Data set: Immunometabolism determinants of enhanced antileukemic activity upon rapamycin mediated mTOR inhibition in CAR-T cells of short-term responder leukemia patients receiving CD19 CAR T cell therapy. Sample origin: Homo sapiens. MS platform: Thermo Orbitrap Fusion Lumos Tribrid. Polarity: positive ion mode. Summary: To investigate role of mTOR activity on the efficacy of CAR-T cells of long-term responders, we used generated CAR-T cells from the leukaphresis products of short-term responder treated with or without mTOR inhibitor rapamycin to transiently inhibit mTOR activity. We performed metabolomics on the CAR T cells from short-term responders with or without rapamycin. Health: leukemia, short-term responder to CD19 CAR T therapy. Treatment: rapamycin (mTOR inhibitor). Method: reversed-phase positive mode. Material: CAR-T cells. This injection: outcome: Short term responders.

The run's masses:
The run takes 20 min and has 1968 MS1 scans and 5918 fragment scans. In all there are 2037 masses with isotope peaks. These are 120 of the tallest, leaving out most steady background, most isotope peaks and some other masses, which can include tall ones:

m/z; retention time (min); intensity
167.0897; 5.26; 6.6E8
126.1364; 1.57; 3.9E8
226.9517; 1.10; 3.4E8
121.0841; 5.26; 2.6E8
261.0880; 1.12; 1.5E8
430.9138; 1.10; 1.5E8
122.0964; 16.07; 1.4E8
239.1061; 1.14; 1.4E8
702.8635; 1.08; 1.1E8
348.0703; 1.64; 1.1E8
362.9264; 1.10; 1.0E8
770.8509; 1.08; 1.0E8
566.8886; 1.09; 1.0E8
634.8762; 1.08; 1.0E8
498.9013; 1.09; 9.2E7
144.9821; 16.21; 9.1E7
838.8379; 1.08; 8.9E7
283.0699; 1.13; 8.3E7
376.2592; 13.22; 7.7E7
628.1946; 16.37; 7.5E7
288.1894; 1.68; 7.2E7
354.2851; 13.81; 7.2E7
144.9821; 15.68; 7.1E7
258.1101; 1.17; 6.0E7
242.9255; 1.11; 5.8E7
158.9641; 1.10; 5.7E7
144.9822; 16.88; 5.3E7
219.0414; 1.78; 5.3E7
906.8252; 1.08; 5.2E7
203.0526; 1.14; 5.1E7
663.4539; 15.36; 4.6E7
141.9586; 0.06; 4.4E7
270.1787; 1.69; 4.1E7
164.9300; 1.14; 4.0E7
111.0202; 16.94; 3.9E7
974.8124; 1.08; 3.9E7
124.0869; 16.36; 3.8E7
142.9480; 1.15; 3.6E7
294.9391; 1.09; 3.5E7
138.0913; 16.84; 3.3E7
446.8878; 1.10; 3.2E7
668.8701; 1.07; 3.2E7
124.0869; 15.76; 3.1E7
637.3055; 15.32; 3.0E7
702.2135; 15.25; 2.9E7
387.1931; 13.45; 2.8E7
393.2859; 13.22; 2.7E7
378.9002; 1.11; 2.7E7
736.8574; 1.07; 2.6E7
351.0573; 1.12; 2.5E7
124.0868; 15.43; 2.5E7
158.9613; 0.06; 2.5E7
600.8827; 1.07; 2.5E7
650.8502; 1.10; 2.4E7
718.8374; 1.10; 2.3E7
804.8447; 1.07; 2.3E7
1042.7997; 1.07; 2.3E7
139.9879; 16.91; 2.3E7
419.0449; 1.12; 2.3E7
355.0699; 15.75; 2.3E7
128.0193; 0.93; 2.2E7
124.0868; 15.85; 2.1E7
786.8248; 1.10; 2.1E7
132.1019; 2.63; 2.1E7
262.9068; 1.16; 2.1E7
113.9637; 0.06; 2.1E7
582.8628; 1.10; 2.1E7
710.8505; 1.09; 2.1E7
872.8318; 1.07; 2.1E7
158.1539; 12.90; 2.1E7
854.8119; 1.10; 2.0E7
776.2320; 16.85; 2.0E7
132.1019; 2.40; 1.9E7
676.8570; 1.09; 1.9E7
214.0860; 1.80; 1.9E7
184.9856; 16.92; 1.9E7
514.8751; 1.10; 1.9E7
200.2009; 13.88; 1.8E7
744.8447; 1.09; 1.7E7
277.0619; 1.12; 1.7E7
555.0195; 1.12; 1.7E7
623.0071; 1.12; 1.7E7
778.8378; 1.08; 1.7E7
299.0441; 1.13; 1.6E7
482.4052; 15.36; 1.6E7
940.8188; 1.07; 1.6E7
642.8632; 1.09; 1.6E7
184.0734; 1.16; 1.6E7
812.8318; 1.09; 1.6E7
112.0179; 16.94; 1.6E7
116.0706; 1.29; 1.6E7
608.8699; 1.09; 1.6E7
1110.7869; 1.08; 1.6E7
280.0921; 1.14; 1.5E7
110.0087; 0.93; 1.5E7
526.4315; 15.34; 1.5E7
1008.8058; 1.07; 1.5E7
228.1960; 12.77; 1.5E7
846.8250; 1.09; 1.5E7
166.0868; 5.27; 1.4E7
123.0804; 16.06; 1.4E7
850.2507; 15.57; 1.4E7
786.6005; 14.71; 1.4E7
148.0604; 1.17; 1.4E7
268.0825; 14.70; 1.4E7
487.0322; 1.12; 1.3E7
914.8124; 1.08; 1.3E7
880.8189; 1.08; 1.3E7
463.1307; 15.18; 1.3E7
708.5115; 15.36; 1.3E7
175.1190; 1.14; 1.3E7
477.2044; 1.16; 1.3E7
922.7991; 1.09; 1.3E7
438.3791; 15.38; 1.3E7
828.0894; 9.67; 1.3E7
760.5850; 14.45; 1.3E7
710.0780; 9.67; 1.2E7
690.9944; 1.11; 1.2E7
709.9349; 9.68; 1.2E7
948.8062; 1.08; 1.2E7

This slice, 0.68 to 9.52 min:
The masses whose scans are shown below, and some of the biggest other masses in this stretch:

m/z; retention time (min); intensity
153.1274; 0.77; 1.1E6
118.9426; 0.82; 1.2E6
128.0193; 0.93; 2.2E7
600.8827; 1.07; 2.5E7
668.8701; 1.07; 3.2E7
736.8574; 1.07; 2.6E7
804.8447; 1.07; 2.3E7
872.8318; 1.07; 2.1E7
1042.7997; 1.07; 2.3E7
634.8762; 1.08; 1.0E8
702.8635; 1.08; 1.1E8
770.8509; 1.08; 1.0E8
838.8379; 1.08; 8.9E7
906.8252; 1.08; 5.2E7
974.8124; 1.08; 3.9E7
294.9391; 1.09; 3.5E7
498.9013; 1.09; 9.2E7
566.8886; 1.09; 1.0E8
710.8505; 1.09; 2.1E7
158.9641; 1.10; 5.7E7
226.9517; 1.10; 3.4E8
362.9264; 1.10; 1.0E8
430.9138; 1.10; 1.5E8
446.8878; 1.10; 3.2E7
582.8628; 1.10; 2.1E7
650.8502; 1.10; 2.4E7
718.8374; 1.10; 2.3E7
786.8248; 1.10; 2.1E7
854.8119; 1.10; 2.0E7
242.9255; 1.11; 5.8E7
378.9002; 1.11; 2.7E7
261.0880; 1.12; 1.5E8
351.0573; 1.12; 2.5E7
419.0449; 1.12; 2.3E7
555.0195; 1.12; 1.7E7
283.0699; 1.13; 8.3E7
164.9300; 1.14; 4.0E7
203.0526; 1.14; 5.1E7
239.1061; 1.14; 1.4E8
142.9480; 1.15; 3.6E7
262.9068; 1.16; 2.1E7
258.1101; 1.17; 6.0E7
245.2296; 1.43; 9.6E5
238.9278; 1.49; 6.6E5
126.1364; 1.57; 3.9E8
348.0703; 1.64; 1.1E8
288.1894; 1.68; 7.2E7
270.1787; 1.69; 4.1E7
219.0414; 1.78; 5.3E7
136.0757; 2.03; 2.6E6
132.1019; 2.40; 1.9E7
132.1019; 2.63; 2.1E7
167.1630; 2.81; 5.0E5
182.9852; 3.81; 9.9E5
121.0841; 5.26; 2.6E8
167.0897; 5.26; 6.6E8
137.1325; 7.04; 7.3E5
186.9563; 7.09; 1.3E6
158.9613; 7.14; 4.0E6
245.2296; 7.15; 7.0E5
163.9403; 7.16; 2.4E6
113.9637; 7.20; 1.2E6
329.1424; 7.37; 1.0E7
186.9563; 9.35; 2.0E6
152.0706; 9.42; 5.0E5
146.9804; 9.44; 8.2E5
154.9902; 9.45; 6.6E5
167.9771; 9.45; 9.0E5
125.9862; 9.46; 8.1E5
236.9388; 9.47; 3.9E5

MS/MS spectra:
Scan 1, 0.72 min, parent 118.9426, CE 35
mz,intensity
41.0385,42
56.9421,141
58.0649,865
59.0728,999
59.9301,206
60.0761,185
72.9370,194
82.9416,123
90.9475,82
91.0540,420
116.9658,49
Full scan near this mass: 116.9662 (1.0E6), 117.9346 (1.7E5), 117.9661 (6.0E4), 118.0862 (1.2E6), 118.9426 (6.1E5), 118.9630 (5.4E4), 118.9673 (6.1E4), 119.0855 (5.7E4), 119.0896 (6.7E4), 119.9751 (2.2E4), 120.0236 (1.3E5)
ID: Mass differences fit CH2O2 to 72.9370.

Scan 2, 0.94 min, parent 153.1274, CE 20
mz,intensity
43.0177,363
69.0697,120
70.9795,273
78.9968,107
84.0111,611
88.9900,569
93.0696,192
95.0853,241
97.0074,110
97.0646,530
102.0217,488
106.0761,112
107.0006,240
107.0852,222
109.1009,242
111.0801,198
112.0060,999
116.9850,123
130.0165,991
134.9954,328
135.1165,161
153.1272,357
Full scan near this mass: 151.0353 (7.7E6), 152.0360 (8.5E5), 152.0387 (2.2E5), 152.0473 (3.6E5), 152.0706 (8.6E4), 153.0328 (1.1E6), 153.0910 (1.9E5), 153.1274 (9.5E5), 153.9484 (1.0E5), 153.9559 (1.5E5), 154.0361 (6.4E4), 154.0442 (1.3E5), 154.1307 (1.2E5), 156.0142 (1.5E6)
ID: Mass differences fit C4H8 to 97.0646. Assigned ions: 109.1009 C8H13+, 97.0646 C6H9O+, 95.0853 C7H11+, 43.0177 C2H3O+. Composition C10H17O+; not identified further. Some main peaks are unassigned, so the spectrum may be mixed. The spectrum may be mixed.

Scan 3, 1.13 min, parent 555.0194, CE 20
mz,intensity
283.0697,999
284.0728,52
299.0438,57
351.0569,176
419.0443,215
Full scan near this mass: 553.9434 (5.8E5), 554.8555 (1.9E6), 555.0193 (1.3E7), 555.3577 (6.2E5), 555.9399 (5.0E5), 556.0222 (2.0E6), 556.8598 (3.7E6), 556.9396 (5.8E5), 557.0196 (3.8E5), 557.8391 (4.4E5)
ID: Candidate ion formulas, none certain: C12H21N4O15P2S+, score 0.10.

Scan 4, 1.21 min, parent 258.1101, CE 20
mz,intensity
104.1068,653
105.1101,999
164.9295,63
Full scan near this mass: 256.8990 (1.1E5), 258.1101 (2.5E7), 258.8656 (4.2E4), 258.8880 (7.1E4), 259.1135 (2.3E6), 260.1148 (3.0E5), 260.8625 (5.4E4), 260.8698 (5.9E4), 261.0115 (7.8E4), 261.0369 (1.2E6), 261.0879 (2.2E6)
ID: Best ion formula, uncertain: C8H21NO6P+. Some main peaks are unassigned, so the spectrum may be mixed.

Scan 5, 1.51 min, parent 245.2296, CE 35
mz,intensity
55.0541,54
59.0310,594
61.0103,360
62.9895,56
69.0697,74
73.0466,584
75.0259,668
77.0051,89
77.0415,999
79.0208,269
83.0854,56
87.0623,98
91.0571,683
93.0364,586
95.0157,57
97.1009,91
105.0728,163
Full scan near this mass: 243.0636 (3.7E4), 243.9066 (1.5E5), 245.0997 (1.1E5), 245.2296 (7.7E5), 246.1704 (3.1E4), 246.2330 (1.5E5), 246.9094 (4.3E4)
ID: Candidate ion formulas, none certain: C15H33S+, score 0.10.

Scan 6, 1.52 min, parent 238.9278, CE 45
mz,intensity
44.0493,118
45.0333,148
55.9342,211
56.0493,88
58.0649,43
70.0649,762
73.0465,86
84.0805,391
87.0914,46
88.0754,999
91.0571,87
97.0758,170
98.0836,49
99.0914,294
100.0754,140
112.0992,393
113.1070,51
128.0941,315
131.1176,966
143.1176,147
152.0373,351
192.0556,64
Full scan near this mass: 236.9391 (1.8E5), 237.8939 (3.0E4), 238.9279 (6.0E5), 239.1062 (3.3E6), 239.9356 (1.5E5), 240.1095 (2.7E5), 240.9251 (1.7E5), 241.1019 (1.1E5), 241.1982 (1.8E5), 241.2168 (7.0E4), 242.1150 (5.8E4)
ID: No confident match or formula. The spectrum may be mixed.

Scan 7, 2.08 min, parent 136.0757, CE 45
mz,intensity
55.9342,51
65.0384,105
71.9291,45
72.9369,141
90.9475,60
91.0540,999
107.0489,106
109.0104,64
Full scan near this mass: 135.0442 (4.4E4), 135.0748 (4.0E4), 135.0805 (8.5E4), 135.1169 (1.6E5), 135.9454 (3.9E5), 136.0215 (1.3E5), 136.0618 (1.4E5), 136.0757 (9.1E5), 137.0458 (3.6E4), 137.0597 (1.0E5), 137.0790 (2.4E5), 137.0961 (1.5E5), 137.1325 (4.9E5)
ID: Mass differences fit CH3NO to 91.0540. Fragments with one fitting formula: 107.0489 C7H7O+, 91.0540 C7H7+, 65.0384 C5H5+.

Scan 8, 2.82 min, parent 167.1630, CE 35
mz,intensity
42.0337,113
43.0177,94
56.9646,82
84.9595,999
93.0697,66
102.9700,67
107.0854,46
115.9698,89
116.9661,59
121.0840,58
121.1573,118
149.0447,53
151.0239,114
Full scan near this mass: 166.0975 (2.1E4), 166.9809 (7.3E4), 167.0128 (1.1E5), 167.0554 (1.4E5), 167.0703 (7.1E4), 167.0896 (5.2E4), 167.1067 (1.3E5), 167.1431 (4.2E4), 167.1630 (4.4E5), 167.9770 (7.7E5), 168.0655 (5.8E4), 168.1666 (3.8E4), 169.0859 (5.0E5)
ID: Unknown. The spectrum may be mixed.

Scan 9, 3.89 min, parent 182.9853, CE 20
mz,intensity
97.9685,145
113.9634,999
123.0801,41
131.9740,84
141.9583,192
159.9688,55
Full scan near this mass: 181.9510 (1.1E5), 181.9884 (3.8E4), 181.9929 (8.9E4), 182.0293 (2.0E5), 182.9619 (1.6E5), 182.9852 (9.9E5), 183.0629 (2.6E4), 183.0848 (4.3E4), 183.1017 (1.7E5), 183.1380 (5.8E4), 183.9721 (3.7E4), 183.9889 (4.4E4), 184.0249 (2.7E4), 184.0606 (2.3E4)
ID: Likely inorganic or metal-containing ion.

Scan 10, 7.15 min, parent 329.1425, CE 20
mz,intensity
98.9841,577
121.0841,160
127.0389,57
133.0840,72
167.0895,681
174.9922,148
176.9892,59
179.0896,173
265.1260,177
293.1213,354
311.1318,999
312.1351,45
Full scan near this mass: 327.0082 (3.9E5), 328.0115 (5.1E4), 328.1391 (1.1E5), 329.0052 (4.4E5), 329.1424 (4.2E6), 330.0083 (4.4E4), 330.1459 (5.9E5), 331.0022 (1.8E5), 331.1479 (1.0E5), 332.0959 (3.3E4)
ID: Mass differences fit H2O to 311.1318, 2 H2O to 293.1213, CH2O2 + H2O to 265.1260, C6H10O5 to 167.0895. Fragments with one fitting formula: 127.0389 C6H7O3+.

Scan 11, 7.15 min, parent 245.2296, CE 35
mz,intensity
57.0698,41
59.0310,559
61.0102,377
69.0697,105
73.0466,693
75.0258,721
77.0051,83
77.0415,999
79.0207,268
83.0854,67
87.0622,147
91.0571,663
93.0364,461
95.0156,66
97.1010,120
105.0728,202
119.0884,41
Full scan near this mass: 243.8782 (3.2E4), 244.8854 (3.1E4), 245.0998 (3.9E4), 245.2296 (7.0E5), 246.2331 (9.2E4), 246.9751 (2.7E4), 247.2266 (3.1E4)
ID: Not annotated.

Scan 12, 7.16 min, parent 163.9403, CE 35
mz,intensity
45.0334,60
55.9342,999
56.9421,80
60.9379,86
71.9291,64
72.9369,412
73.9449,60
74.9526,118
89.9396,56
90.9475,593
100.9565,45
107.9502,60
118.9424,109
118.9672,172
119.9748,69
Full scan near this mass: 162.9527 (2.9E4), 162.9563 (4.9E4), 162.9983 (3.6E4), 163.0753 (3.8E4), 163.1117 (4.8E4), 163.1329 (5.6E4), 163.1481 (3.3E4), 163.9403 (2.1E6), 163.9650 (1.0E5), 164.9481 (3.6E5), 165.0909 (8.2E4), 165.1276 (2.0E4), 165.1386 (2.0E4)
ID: Likely inorganic or metal-containing ion.

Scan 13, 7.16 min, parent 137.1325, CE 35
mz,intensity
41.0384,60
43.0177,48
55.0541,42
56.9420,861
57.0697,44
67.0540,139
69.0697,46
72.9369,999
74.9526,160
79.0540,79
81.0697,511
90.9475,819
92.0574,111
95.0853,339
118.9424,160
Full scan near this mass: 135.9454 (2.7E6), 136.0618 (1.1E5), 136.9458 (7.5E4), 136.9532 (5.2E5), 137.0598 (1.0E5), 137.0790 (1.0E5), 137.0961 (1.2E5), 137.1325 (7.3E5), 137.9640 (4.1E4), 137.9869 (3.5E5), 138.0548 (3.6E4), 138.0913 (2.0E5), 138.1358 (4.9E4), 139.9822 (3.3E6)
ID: Mass differences fit C3H6 to 95.0853, C4H8 to 81.0697. Peaks explained: 95.0853 C7H11+, 81.0697 C6H9+, 79.0540 C6H7+, 69.0697 C5H9+, 67.0540 C5H7+, 41.0384 C3H5+. Composition C10H17+; not identified further. Some main peaks are unassigned, so the spectrum may be mixed. The spectrum may be mixed.

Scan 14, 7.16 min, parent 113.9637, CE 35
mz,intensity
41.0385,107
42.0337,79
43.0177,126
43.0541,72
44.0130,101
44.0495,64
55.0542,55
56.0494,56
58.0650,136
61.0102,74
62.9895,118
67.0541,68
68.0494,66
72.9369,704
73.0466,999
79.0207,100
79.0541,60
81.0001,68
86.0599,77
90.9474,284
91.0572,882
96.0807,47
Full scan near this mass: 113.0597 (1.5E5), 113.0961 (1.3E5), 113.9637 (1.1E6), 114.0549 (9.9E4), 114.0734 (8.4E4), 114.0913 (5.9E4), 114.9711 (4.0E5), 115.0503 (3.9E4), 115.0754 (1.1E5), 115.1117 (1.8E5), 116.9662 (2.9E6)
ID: No annotation.

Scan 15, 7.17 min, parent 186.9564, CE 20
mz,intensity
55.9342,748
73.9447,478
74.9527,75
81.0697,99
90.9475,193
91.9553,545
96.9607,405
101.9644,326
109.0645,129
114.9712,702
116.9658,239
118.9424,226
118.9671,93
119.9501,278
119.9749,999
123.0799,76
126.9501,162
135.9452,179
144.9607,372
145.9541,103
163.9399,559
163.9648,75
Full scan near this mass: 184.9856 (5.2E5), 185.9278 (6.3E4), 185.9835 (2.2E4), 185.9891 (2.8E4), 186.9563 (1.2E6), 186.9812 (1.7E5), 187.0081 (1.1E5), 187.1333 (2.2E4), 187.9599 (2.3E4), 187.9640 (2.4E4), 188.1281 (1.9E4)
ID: Likely inorganic or metal-containing ion.

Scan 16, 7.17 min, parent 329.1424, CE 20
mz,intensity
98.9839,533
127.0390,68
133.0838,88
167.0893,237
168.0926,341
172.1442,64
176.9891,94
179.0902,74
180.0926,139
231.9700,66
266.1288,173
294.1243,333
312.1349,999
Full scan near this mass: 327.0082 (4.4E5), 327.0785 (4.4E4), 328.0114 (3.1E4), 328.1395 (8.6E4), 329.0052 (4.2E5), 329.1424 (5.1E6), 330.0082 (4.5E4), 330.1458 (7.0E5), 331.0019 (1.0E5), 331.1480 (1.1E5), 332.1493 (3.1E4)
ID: Mass differences fit C6H10O5 to 167.0893. Fragments with one fitting formula: 172.1442 C8H18N3O+, 127.0390 C6H7O3+.

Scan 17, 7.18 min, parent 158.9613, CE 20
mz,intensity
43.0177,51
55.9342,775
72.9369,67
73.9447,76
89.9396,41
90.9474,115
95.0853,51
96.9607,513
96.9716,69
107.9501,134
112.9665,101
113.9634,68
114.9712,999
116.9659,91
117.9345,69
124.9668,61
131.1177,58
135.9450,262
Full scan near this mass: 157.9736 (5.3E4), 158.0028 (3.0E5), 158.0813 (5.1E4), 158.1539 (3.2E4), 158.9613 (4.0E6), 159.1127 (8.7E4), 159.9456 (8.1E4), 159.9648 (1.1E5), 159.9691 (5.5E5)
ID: Likely salt cluster ion.

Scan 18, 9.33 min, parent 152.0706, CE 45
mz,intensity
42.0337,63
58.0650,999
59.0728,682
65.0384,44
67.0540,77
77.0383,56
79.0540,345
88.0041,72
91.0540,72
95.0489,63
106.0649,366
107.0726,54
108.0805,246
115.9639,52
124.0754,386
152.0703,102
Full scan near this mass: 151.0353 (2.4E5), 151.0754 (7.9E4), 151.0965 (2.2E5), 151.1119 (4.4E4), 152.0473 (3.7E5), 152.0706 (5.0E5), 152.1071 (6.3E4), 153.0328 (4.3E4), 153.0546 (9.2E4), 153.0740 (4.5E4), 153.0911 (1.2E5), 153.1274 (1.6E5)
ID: Mass differences fit CO to 124.0754, CH2O2 to 106.0649. Best ion formula, uncertain: C8H10NO2+. The spectrum may be mixed.

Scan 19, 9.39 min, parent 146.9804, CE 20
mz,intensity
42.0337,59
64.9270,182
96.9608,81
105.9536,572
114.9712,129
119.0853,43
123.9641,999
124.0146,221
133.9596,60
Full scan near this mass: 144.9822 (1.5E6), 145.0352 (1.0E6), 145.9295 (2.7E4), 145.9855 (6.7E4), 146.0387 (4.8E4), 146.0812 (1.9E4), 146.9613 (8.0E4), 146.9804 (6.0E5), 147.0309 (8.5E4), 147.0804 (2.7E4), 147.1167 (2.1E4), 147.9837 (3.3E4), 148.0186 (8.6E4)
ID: Likely inorganic or metal-containing ion.

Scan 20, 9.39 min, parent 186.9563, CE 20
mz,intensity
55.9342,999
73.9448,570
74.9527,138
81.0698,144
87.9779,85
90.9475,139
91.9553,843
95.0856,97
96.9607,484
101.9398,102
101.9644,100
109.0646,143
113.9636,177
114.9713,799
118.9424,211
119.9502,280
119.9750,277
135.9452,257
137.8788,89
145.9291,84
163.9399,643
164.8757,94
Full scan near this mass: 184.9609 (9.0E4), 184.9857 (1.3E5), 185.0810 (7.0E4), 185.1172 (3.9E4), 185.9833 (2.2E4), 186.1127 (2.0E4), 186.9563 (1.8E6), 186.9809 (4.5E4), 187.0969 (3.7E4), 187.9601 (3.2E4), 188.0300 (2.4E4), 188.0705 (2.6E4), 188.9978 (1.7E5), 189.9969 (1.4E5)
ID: Likely inorganic or metal-containing ion.

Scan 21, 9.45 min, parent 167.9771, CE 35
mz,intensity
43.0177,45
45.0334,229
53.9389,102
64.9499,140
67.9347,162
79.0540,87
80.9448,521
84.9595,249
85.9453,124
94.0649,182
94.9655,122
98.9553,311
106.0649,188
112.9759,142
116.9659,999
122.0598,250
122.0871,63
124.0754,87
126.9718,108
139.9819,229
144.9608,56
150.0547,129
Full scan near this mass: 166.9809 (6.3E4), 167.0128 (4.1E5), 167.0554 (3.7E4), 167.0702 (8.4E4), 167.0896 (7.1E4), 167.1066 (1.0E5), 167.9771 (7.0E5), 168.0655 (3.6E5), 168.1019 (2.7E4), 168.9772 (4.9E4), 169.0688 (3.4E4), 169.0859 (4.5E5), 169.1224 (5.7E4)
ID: Likely inorganic or metal-containing ion.

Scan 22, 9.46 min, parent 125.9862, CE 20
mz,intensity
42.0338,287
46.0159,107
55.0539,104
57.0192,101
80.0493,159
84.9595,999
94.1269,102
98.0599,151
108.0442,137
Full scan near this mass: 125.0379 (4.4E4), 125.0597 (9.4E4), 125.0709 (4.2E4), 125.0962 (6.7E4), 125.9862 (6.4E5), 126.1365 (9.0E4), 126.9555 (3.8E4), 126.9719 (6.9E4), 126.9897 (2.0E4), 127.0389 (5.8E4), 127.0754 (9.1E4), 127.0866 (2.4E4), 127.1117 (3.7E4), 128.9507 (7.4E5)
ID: Likely inorganic or metal-containing ion. This scan alone may not settle the call.

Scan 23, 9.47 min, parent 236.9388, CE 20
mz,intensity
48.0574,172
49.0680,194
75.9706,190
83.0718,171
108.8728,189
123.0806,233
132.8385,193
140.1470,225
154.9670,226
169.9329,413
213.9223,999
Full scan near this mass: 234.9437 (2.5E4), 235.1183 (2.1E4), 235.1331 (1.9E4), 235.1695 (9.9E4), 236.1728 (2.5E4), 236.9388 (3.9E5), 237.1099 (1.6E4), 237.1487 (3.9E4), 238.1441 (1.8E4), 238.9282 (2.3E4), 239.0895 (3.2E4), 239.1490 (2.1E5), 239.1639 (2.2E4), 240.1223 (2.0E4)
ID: Likely inorganic or metal-containing ion.

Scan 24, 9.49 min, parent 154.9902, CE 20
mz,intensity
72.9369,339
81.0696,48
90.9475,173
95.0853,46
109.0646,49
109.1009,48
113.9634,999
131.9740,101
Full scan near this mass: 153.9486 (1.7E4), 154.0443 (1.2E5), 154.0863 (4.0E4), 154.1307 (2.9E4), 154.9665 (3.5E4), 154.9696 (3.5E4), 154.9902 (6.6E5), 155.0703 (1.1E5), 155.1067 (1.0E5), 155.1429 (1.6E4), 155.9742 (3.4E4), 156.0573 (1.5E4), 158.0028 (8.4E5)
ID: Likely inorganic or metal-containing ion.

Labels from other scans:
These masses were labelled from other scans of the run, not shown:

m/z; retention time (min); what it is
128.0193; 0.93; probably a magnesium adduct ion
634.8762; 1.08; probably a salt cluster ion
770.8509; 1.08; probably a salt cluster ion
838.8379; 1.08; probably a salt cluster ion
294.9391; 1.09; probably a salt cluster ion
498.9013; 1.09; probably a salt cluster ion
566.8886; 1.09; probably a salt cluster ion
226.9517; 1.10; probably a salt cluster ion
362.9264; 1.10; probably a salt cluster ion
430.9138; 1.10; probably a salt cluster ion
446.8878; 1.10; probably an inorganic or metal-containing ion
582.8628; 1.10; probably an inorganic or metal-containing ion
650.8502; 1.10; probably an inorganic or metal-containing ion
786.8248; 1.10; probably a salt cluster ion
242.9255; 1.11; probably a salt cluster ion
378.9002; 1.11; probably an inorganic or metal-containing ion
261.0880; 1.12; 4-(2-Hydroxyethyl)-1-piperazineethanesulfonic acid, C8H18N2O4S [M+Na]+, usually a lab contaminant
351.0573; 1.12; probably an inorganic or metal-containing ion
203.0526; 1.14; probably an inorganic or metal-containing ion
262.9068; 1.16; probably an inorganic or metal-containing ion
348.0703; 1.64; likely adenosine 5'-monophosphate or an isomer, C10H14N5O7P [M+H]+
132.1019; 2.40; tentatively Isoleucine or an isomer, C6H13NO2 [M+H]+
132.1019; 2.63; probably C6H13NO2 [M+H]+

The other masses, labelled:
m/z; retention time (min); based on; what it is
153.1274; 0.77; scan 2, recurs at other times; probably C10H17O+ (the spectrum may be mixed) (perhaps background, or a peak's tail)
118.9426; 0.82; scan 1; unlabelled
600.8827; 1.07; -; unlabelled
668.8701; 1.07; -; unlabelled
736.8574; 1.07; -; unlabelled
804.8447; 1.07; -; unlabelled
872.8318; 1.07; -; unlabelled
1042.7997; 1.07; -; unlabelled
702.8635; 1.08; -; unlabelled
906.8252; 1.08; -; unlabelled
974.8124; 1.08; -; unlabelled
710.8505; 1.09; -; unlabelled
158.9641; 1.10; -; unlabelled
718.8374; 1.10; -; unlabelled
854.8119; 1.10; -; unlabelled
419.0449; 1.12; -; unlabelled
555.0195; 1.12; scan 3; unlabelled
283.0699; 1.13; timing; probably [M+2Na-H]+ of the molecule that gives 261.0880 (C8H18N2O4S), usually a lab contaminant
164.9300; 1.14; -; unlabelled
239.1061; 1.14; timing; probably [M+H]+ of the molecule that gives 261.0880 (C8H18N2O4S), usually a lab contaminant
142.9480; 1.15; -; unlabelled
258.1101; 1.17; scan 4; tentatively C8H21NO6P+ (the spectrum may be mixed)
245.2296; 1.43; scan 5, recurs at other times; unlabelled (perhaps background, or a peak's tail)
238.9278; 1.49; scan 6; unlabelled
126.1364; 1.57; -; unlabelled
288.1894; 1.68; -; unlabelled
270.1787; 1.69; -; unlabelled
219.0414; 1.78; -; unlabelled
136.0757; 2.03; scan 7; unlabelled
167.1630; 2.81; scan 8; unlabelled
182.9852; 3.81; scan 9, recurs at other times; probably an inorganic or metal-containing ion (perhaps background, or a peak's tail)
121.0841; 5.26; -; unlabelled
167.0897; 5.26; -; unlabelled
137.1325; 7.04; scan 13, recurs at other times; probably C10H17+ (the spectrum may be mixed) (perhaps background, or a peak's tail)
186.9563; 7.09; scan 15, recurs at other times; probably an inorganic or metal-containing ion (perhaps background, or a peak's tail)
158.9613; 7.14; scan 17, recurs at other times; probably a salt cluster ion (perhaps background, or a peak's tail)
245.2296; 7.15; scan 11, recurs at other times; unlabelled (perhaps background, or a peak's tail)
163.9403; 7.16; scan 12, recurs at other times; probably an inorganic or metal-containing ion (perhaps background, or a peak's tail)
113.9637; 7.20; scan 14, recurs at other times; unlabelled (perhaps background, or a peak's tail)
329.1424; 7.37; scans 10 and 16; unlabelled
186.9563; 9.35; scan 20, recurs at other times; probably an inorganic or metal-containing ion (perhaps background, or a peak's tail)
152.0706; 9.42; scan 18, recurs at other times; tentatively C8H10NO2+ (the spectrum may be mixed) (perhaps background, or a peak's tail)
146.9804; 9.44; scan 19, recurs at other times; probably an inorganic or metal-containing ion (perhaps background, or a peak's tail)
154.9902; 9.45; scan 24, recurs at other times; probably an inorganic or metal-containing ion (perhaps background, or a peak's tail)
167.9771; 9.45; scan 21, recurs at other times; probably an inorganic or metal-containing ion (perhaps background, or a peak's tail)
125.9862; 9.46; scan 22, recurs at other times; probably an inorganic or metal-containing ion (perhaps background, or a peak's tail)
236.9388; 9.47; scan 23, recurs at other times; probably an inorganic or metal-containing ion (perhaps background, or a peak's tail)

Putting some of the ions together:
- At 1.12 min, 3 masses probably come from one molecule, 4-(2-Hydroxyethyl)-1-piperazineethanesulfonic acid (C8H18N2O4S), usually a lab contaminant: 261.0880 [M+Na]+, 239.1061 [M+H]+ and 283.0699 [M+2Na-H]+.